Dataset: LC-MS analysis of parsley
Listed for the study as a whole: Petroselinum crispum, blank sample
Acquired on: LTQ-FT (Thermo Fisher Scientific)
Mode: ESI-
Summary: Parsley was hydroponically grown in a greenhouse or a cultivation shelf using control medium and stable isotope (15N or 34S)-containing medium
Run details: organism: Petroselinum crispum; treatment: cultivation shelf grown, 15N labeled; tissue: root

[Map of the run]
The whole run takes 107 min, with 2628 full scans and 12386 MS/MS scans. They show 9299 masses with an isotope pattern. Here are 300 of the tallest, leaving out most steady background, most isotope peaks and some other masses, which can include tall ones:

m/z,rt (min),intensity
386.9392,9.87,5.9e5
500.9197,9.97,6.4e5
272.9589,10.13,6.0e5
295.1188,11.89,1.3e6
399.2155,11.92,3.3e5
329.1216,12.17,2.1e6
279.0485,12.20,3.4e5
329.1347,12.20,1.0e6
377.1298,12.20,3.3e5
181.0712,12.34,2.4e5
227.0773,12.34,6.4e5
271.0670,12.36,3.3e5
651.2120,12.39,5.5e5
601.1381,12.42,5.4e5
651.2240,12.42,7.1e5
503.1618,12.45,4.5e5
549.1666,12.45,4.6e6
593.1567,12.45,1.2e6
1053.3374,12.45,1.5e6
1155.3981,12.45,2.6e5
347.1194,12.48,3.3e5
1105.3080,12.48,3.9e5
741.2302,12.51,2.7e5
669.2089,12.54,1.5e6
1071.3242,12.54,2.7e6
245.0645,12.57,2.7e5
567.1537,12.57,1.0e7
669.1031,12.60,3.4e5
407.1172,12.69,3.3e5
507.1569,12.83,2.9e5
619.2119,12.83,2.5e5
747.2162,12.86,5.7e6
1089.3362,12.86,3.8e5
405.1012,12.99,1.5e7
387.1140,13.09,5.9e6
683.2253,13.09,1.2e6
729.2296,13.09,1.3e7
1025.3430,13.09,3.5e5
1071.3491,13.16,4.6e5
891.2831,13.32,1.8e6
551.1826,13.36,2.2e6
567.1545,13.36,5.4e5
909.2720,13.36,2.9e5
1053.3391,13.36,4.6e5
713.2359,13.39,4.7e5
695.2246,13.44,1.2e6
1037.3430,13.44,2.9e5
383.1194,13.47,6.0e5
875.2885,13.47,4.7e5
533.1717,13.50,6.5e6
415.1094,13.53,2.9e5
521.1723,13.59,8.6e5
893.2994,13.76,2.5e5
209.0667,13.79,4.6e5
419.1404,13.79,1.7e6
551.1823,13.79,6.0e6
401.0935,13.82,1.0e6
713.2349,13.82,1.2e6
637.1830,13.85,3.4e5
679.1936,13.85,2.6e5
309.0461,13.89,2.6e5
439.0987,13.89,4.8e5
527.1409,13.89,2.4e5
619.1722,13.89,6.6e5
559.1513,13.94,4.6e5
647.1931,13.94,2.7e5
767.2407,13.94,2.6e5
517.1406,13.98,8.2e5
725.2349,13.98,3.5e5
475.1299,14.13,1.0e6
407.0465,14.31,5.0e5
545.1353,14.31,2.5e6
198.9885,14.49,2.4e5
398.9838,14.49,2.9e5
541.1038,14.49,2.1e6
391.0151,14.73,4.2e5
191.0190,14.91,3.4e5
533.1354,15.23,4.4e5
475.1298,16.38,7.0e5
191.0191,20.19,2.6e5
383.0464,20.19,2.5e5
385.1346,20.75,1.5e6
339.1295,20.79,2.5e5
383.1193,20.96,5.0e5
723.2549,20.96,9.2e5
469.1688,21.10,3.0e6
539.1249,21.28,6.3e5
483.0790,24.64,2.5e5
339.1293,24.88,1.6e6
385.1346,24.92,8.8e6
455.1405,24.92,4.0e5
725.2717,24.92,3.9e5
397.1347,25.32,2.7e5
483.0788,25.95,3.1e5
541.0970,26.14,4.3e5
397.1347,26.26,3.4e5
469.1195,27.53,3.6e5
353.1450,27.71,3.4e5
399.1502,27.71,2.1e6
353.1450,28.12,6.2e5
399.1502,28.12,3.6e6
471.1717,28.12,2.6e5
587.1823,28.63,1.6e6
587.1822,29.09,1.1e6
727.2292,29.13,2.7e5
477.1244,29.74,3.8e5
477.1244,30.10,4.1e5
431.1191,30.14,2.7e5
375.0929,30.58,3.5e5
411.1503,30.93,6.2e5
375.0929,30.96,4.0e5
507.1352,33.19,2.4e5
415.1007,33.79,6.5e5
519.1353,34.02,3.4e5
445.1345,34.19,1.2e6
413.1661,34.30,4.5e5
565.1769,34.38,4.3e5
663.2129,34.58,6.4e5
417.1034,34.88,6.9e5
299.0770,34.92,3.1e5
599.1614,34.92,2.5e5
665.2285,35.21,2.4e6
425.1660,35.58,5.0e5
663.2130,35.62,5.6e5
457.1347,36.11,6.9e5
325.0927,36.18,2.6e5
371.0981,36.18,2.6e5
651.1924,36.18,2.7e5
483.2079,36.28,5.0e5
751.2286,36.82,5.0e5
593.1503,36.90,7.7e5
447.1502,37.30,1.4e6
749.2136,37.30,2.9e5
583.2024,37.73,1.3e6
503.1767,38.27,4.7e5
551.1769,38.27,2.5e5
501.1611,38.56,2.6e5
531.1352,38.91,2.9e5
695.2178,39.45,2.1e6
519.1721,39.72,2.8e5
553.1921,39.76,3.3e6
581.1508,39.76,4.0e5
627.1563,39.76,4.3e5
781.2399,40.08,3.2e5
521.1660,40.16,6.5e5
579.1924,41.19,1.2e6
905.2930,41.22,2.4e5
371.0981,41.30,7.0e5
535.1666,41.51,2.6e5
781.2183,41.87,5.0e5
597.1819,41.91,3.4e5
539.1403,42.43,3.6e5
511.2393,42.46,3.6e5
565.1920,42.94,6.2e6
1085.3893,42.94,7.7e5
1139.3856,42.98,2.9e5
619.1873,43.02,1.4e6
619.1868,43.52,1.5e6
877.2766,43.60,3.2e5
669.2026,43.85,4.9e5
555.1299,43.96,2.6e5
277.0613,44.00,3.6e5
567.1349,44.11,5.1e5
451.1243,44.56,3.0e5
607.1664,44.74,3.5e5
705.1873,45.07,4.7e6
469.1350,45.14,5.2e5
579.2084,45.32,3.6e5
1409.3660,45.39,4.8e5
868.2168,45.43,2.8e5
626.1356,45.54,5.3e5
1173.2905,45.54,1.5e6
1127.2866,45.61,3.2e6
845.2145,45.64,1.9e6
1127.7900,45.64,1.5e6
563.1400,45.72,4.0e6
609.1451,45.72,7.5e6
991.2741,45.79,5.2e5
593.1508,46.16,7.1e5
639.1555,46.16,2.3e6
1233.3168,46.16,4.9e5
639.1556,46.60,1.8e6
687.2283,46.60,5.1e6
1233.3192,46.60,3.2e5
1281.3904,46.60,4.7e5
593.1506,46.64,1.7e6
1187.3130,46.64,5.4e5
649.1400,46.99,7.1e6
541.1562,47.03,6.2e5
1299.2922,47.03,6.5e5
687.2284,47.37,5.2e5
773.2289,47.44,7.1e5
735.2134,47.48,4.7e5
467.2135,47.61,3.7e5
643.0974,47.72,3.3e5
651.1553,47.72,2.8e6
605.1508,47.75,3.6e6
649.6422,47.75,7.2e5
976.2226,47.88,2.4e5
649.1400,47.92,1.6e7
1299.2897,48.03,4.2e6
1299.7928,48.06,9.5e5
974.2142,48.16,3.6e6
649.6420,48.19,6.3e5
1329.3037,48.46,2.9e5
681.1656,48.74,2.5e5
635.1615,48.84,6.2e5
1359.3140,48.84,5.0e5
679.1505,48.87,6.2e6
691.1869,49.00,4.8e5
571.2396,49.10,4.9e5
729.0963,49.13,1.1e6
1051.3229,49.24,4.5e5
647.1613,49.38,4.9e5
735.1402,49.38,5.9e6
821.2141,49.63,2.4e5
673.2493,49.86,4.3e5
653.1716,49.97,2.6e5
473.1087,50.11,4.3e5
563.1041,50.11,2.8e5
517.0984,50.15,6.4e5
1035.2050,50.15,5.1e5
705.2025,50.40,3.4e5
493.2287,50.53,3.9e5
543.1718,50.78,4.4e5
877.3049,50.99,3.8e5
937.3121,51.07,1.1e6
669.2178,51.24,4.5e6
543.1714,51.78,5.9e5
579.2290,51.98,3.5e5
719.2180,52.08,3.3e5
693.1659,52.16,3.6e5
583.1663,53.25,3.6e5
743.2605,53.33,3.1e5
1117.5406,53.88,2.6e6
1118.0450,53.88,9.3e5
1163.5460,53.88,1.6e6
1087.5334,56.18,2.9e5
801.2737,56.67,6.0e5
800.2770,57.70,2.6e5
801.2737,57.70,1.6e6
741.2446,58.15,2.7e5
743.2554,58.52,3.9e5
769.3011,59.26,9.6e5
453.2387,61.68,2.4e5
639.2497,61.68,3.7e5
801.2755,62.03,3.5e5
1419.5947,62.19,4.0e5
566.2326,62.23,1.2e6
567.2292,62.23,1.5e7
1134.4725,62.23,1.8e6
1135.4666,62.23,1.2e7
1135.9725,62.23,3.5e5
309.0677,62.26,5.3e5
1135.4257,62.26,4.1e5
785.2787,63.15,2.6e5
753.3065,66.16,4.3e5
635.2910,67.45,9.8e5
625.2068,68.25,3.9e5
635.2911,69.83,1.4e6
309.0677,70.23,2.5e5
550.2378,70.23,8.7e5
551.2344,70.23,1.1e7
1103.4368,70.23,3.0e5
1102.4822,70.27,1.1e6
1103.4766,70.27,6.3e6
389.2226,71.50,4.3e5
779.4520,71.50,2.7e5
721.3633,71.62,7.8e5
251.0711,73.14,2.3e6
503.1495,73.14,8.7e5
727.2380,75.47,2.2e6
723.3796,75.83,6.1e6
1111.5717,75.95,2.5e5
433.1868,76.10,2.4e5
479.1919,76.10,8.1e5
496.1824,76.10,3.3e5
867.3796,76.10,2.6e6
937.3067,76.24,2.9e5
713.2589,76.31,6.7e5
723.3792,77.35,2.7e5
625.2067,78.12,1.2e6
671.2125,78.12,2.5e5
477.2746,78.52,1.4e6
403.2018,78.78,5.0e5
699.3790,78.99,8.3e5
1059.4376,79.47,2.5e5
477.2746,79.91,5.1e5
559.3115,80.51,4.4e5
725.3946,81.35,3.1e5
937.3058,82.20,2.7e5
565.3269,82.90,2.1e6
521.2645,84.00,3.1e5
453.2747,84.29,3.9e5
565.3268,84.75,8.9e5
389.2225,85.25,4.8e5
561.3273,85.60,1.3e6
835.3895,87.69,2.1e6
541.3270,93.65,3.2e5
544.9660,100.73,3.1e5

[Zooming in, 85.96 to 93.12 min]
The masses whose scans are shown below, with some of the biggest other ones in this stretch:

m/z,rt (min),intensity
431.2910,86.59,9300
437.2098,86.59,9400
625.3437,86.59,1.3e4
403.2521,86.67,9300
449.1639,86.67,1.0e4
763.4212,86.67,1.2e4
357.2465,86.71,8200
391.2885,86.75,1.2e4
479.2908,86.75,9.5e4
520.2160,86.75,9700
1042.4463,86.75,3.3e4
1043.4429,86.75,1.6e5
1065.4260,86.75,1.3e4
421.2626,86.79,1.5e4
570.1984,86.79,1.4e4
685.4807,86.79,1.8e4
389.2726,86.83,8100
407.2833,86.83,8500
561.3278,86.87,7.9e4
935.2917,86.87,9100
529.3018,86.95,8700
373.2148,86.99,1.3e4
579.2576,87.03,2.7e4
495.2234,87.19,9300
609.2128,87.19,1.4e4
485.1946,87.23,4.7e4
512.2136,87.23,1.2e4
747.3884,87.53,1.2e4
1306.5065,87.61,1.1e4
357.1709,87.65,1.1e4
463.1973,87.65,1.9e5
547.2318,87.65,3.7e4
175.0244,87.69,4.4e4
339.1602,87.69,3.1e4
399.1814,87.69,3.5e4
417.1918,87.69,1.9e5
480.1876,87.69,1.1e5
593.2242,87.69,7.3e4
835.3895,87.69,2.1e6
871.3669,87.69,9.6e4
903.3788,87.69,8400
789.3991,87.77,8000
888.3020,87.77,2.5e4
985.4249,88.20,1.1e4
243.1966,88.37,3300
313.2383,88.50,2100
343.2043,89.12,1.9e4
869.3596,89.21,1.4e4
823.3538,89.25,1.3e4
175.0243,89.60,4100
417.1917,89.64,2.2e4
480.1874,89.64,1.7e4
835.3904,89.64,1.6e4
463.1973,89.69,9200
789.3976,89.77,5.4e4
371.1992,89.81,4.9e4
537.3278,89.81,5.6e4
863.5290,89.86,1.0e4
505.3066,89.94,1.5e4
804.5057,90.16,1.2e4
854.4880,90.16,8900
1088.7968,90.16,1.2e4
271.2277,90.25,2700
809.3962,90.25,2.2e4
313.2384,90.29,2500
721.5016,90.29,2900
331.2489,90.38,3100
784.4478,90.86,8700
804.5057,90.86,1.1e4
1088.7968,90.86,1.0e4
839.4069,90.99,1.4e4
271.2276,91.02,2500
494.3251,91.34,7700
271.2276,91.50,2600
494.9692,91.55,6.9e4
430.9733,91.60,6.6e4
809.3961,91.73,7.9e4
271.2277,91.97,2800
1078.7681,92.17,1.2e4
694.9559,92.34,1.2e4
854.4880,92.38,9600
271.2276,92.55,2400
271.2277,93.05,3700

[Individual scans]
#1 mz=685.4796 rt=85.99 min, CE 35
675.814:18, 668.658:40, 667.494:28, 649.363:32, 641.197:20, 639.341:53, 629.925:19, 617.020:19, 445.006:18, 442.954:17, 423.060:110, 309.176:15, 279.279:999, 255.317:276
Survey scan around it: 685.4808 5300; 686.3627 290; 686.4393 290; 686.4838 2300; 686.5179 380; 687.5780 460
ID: Tentative composition C38H70O8P-. This scan alone may not settle the call. Some main peaks are unassigned, so the spectrum may be mixed.

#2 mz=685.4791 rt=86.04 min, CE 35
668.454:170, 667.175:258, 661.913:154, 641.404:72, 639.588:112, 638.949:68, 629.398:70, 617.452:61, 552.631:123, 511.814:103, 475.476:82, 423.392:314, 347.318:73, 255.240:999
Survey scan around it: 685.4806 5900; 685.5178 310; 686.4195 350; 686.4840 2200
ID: Tentative composition C38H70O8P-. This scan alone may not settle the call. Some main peaks are unassigned, so the spectrum may be mixed.

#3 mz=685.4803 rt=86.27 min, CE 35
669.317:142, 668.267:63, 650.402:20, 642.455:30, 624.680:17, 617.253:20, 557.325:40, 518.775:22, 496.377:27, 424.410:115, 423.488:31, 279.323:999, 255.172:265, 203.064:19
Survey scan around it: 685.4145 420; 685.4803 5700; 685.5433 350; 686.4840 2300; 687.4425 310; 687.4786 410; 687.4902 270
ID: Tentative composition C38H70O8P-. This scan alone may not settle the call. Some main peaks are unassigned, so the spectrum may be mixed.

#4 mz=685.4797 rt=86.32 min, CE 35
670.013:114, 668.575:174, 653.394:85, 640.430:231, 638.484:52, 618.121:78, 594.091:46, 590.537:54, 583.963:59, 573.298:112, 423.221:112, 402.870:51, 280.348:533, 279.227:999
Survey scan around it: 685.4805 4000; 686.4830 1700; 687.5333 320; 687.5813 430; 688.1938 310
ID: Tentative composition C38H70O8P-. Some main peaks are unassigned, so the spectrum may be mixed.

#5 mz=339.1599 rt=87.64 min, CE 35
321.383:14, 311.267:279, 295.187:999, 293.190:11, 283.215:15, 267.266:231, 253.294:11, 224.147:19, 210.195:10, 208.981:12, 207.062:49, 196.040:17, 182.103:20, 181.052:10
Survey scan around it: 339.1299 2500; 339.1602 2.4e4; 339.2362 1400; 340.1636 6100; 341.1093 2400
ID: Formula candidates: C13H27N2O6S- 0.09.

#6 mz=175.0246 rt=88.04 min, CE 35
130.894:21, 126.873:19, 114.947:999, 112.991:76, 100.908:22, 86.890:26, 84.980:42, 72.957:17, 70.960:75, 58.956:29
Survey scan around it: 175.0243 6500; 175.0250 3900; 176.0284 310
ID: Tentative composition C6H7O6-. Some main peaks are unassigned, so the spectrum may be mixed.

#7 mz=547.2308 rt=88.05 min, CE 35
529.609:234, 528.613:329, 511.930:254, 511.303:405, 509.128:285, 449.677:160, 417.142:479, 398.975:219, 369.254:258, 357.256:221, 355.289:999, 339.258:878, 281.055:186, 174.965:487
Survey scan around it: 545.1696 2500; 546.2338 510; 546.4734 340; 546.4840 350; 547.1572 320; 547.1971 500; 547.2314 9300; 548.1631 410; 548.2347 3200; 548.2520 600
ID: Formula candidates: C28H39N2O5S2- 0.10.

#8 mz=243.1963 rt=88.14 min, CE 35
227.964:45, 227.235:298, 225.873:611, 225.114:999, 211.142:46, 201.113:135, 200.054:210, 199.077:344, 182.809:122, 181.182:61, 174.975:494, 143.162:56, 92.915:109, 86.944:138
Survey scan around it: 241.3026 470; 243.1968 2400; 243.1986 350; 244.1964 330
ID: Tentative composition C14H27O3-. Some main peaks are unassigned, so the spectrum may be mixed.

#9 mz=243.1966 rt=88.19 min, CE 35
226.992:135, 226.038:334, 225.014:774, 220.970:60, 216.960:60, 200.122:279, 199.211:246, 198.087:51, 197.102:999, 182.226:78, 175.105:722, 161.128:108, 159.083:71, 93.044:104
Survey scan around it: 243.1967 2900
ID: Tentative composition C14H27O3-. Some main peaks are unassigned, so the spectrum may be mixed.

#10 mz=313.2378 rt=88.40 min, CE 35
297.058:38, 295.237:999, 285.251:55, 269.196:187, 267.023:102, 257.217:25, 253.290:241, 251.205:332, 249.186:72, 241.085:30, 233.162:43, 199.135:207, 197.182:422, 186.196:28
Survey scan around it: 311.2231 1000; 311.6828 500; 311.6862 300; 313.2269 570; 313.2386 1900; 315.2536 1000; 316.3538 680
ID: Tentative composition C18H33O4-. Some main peaks are unassigned, so the spectrum may be mixed.

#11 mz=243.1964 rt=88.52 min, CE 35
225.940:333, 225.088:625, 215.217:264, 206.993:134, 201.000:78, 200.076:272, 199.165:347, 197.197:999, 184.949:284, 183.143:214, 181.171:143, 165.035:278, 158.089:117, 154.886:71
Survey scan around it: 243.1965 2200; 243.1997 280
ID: Ion C14H27O3-, likely [M-H]- of C14H28O3; structure open. Some main peaks are unassigned, so the spectrum may be mixed.

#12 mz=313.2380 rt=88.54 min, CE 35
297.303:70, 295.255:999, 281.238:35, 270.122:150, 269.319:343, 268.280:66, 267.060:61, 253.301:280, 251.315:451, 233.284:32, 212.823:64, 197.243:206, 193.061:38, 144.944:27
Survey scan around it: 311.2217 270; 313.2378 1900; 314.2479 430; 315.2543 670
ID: Tentative composition C18H33O4-. Some main peaks are unassigned, so the spectrum may be mixed.

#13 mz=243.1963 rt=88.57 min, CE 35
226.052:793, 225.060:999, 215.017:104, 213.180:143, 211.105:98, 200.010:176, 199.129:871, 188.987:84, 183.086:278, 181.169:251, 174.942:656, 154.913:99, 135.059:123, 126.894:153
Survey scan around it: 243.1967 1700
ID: Tentative composition C14H27O3-. Some main peaks are unassigned, so the spectrum may be mixed.

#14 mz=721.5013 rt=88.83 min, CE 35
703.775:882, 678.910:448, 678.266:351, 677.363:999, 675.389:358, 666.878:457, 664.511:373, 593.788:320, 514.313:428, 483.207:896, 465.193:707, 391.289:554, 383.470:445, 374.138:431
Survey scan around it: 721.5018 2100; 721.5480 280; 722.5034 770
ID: Tentative composition C38H74O10P-. Some main peaks are unassigned, so the spectrum may be mixed.

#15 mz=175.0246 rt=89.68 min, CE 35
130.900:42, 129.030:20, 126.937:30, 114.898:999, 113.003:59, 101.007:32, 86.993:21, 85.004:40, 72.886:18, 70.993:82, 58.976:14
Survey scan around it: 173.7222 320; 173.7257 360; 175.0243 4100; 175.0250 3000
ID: Tentative composition C6H7O6-. This scan alone may not settle the call. Some main peaks are unassigned, so the spectrum may be mixed.

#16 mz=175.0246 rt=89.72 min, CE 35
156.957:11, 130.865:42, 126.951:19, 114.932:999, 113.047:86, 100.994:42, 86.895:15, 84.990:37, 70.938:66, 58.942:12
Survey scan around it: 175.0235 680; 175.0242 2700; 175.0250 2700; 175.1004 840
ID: Tentative composition C6H7O6-. Some main peaks are unassigned, so the spectrum may be mixed. The spectrum may be mixed.

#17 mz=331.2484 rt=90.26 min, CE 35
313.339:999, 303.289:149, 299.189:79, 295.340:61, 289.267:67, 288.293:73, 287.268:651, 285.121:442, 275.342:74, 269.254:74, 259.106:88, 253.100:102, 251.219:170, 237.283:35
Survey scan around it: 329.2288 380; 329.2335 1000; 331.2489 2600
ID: Tentative composition C18H35O5-. This ion alone may not settle the call. Some main peaks are unassigned, so the spectrum may be mixed.

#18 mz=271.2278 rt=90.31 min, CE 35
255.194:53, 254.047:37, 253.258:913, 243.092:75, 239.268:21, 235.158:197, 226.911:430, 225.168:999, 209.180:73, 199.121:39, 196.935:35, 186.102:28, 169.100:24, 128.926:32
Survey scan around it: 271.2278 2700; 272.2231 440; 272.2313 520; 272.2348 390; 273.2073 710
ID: Tentative composition C16H31O3-. Some main peaks are unassigned, so the spectrum may be mixed.

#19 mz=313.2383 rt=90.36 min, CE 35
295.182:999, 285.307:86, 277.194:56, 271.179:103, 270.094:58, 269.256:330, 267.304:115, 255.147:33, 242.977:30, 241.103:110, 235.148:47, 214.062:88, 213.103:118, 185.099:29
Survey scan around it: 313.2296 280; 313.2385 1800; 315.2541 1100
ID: Tentative composition C18H33O4-. Some main peaks are unassigned, so the spectrum may be mixed.

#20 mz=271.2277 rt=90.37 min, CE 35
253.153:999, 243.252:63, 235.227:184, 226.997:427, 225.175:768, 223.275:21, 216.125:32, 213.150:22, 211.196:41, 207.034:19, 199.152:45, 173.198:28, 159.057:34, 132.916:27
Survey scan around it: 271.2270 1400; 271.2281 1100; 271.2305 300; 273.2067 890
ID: Tentative composition C16H31O3-. Some main peaks are unassigned, so the spectrum may be mixed.

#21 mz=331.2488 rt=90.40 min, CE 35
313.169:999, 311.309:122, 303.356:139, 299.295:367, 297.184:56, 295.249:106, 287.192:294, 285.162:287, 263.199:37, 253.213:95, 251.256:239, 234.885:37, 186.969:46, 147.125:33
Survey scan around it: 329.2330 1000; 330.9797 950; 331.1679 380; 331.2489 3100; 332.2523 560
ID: Tentative composition C18H35O5-. This ion alone may not settle the call. Some main peaks are unassigned, so the spectrum may be mixed.

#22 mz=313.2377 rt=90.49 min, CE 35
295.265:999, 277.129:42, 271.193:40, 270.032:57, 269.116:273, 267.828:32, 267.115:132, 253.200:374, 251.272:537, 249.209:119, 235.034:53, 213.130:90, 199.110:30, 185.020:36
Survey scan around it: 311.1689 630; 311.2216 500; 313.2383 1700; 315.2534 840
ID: Tentative composition C18H33O4-. This scan alone may not settle the call. Some main peaks are unassigned, so the spectrum may be mixed.

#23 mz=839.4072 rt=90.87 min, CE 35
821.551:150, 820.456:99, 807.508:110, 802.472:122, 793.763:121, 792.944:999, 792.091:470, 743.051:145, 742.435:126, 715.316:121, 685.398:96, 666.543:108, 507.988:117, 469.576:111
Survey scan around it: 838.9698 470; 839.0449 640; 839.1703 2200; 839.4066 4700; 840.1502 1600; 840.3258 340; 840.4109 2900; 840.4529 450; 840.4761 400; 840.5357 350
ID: Tentative composition C42H63O17-. Some main peaks are unassigned, so the spectrum may be mixed. The spectrum may be mixed.

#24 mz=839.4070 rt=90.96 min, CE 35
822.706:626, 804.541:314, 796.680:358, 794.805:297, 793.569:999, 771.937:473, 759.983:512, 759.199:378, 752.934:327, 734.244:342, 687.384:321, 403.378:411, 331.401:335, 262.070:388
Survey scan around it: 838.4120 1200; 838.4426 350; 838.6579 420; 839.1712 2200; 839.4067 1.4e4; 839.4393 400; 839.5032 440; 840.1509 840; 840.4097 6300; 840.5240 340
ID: Tentative composition C42H63O17-. Some main peaks are unassigned, so the spectrum may be mixed.

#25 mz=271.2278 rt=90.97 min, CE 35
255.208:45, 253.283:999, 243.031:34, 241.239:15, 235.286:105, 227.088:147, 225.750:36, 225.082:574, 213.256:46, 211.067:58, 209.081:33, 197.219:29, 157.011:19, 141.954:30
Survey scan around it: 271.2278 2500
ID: Tentative composition C16H31O3-. Some main peaks are unassigned, so the spectrum may be mixed.

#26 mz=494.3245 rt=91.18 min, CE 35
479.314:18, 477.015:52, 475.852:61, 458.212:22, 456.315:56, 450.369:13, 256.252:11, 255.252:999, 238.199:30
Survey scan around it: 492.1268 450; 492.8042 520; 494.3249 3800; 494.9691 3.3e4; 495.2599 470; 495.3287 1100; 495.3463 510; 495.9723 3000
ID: Tentative composition C24H49NO7P-. Some main peaks are unassigned, so the spectrum may be mixed. The spectrum may be mixed.

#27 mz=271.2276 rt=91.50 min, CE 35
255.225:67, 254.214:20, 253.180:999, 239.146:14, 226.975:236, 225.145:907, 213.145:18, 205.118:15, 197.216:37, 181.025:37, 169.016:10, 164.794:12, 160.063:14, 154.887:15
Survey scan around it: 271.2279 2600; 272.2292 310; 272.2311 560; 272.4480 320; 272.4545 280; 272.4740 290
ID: Tentative composition C16H31O3-. Some main peaks are unassigned, so the spectrum may be mixed.

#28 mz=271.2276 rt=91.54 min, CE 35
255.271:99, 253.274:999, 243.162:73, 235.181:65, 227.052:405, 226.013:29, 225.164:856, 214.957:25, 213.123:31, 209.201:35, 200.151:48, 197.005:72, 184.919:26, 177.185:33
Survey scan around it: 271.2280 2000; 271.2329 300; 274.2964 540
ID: Tentative composition C16H31O3-. Some main peaks are unassigned, so the spectrum may be mixed.

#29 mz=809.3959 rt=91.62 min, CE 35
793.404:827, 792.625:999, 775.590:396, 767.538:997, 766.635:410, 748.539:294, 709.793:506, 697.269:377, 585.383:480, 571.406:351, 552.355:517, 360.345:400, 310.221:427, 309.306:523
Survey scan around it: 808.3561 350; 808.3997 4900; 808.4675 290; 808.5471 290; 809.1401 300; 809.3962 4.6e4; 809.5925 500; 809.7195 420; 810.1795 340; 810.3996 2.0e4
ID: Tentative composition C41H61O16-. Some main peaks are unassigned, so the spectrum may be mixed.

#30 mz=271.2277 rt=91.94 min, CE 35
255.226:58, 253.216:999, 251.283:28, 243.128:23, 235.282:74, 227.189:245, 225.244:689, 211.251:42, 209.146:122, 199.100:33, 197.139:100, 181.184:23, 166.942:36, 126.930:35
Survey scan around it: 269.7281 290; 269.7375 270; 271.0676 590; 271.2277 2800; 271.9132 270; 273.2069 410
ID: Tentative composition C16H31O3-. Some main peaks are unassigned, so the spectrum may be mixed.

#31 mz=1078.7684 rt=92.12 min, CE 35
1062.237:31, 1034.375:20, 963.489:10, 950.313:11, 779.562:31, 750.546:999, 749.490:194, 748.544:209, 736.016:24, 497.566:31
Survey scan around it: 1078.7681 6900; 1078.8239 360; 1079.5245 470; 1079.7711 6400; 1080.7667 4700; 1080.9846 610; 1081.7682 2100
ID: Tentatively the lipid PS 53:5 (C59H106NO10P, [M+CH3COO]-). (p = 0.55).
Peak formulas, by exact mass: 748.544 C44H77O7P-• | 750.546 C43H77NO7P-

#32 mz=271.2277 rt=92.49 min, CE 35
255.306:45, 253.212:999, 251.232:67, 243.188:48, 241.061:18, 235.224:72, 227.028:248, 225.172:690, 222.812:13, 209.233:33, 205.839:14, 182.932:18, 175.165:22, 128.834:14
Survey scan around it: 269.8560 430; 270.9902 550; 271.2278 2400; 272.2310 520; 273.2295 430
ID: Tentative composition C16H31O3-. Some main peaks are unassigned, so the spectrum may be mixed.

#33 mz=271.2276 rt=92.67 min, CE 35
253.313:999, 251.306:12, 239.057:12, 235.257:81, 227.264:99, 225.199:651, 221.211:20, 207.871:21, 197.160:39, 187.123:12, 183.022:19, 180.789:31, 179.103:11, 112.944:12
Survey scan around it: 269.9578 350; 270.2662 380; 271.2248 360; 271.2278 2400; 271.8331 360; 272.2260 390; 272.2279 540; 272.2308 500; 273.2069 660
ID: Tentative composition C16H31O3-. Some main peaks are unassigned, so the spectrum may be mixed.

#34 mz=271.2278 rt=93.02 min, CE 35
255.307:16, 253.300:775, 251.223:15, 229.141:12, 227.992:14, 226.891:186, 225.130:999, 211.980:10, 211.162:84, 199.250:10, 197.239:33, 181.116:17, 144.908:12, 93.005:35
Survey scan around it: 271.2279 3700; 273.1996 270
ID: Tentative composition C16H31O3-. Some main peaks are unassigned, so the spectrum may be mixed.

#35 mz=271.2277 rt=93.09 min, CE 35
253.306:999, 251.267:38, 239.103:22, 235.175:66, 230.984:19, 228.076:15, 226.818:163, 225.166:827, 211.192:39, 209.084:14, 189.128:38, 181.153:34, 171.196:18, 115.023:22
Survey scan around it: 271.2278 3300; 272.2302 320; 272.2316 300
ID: Tentative composition C16H31O3-. Some main peaks are unassigned, so the spectrum may be mixed.

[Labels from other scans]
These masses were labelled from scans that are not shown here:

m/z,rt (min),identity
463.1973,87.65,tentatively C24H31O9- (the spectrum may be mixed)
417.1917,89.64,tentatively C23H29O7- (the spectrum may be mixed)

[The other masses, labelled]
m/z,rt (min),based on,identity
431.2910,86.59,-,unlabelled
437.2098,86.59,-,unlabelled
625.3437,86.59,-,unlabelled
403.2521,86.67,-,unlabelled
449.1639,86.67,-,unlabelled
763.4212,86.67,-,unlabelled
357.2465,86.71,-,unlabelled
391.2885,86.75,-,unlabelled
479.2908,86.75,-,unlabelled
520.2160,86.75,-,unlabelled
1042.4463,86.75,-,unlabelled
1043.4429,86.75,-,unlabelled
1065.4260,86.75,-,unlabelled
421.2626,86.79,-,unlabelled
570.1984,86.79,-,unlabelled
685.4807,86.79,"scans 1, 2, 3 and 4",tentatively C38H70O8P- (the spectrum may be mixed)
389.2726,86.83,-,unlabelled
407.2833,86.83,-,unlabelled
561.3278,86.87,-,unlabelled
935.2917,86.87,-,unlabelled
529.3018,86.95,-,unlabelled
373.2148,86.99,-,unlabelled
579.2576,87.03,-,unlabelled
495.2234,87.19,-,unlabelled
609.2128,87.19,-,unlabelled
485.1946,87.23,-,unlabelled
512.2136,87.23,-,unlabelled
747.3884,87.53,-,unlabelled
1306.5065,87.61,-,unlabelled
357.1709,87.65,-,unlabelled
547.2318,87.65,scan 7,unlabelled
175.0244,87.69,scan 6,tentatively C6H7O6- (the spectrum may be mixed)
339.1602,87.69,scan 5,unlabelled
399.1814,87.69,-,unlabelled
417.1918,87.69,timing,probably [M-H]- of the molecule that gives 463.1973 (tentatively C23H30O7)
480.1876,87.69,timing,probably [M+NO3]- of the molecule that gives 463.1973 (tentatively C23H30O7)
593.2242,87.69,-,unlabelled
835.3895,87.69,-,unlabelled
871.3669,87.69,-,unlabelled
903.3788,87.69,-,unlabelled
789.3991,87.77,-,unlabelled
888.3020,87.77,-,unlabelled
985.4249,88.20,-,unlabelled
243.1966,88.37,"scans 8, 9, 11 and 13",probably C14H28O3 [M-H]- (the spectrum may be mixed)
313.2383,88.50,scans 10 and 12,tentatively C18H33O4- (the spectrum may be mixed)
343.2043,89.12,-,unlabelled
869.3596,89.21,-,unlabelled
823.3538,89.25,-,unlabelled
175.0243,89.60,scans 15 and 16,tentatively C6H7O6- (the spectrum may be mixed)
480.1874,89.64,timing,probably [M+NO3]- of the molecule that gives 417.1917 (tentatively C23H30O7)
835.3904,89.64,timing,probably [2M-H]- of the molecule that gives 417.1917 (tentatively C23H30O7)
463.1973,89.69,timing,probably [M+HCOO]- of the molecule that gives 417.1917 (tentatively C23H30O7)
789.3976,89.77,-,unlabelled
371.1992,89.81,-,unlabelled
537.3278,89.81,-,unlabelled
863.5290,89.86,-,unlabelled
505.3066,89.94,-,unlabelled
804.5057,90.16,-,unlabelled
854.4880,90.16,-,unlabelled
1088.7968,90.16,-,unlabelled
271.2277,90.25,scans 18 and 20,tentatively C16H31O3- (the spectrum may be mixed)
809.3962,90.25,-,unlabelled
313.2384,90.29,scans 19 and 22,tentatively C18H33O4- (the spectrum may be mixed)
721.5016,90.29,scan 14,tentatively C38H74O10P- (the spectrum may be mixed)
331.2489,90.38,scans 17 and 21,tentatively C18H35O5- (the spectrum may be mixed)
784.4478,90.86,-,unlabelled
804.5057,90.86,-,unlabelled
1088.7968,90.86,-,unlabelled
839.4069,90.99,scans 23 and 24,tentatively C42H63O17- (the spectrum may be mixed)
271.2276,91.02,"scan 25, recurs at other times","tentatively C16H31O3- (the spectrum may be mixed) (perhaps background, or a peak's tail)"
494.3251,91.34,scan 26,tentatively C24H49NO7P- (the spectrum may be mixed)
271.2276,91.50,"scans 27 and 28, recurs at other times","tentatively C16H31O3- (the spectrum may be mixed) (perhaps background, or a peak's tail)"
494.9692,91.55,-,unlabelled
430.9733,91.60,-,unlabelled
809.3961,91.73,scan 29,tentatively C41H61O16- (the spectrum may be mixed)
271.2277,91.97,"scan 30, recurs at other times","tentatively C16H31O3- (the spectrum may be mixed) (perhaps background, or a peak's tail)"
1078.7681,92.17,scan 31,"tentatively PS 53:5, C59H106NO10P [M+CH3COO]-"
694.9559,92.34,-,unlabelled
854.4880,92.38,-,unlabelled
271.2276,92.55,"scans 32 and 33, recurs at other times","tentatively C16H31O3- (the spectrum may be mixed) (perhaps background, or a peak's tail)"
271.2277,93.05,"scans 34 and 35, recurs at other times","tentatively C16H31O3- (the spectrum may be mixed) (perhaps background, or a peak's tail)"

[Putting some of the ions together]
- At 87.65 min, 3 masses probably come from one molecule, C23H30O7: 463.1973 [M+HCOO]-, 417.1918 [M-H]- and 480.1876 [M+NO3]-.
- At 89.64 min, 4 masses probably come from one molecule, C23H30O7: 417.1917 [M-H]-, 463.1973 [M+HCOO]-, 480.1874 [M+NO3]- and 835.3904 [2M-H]-.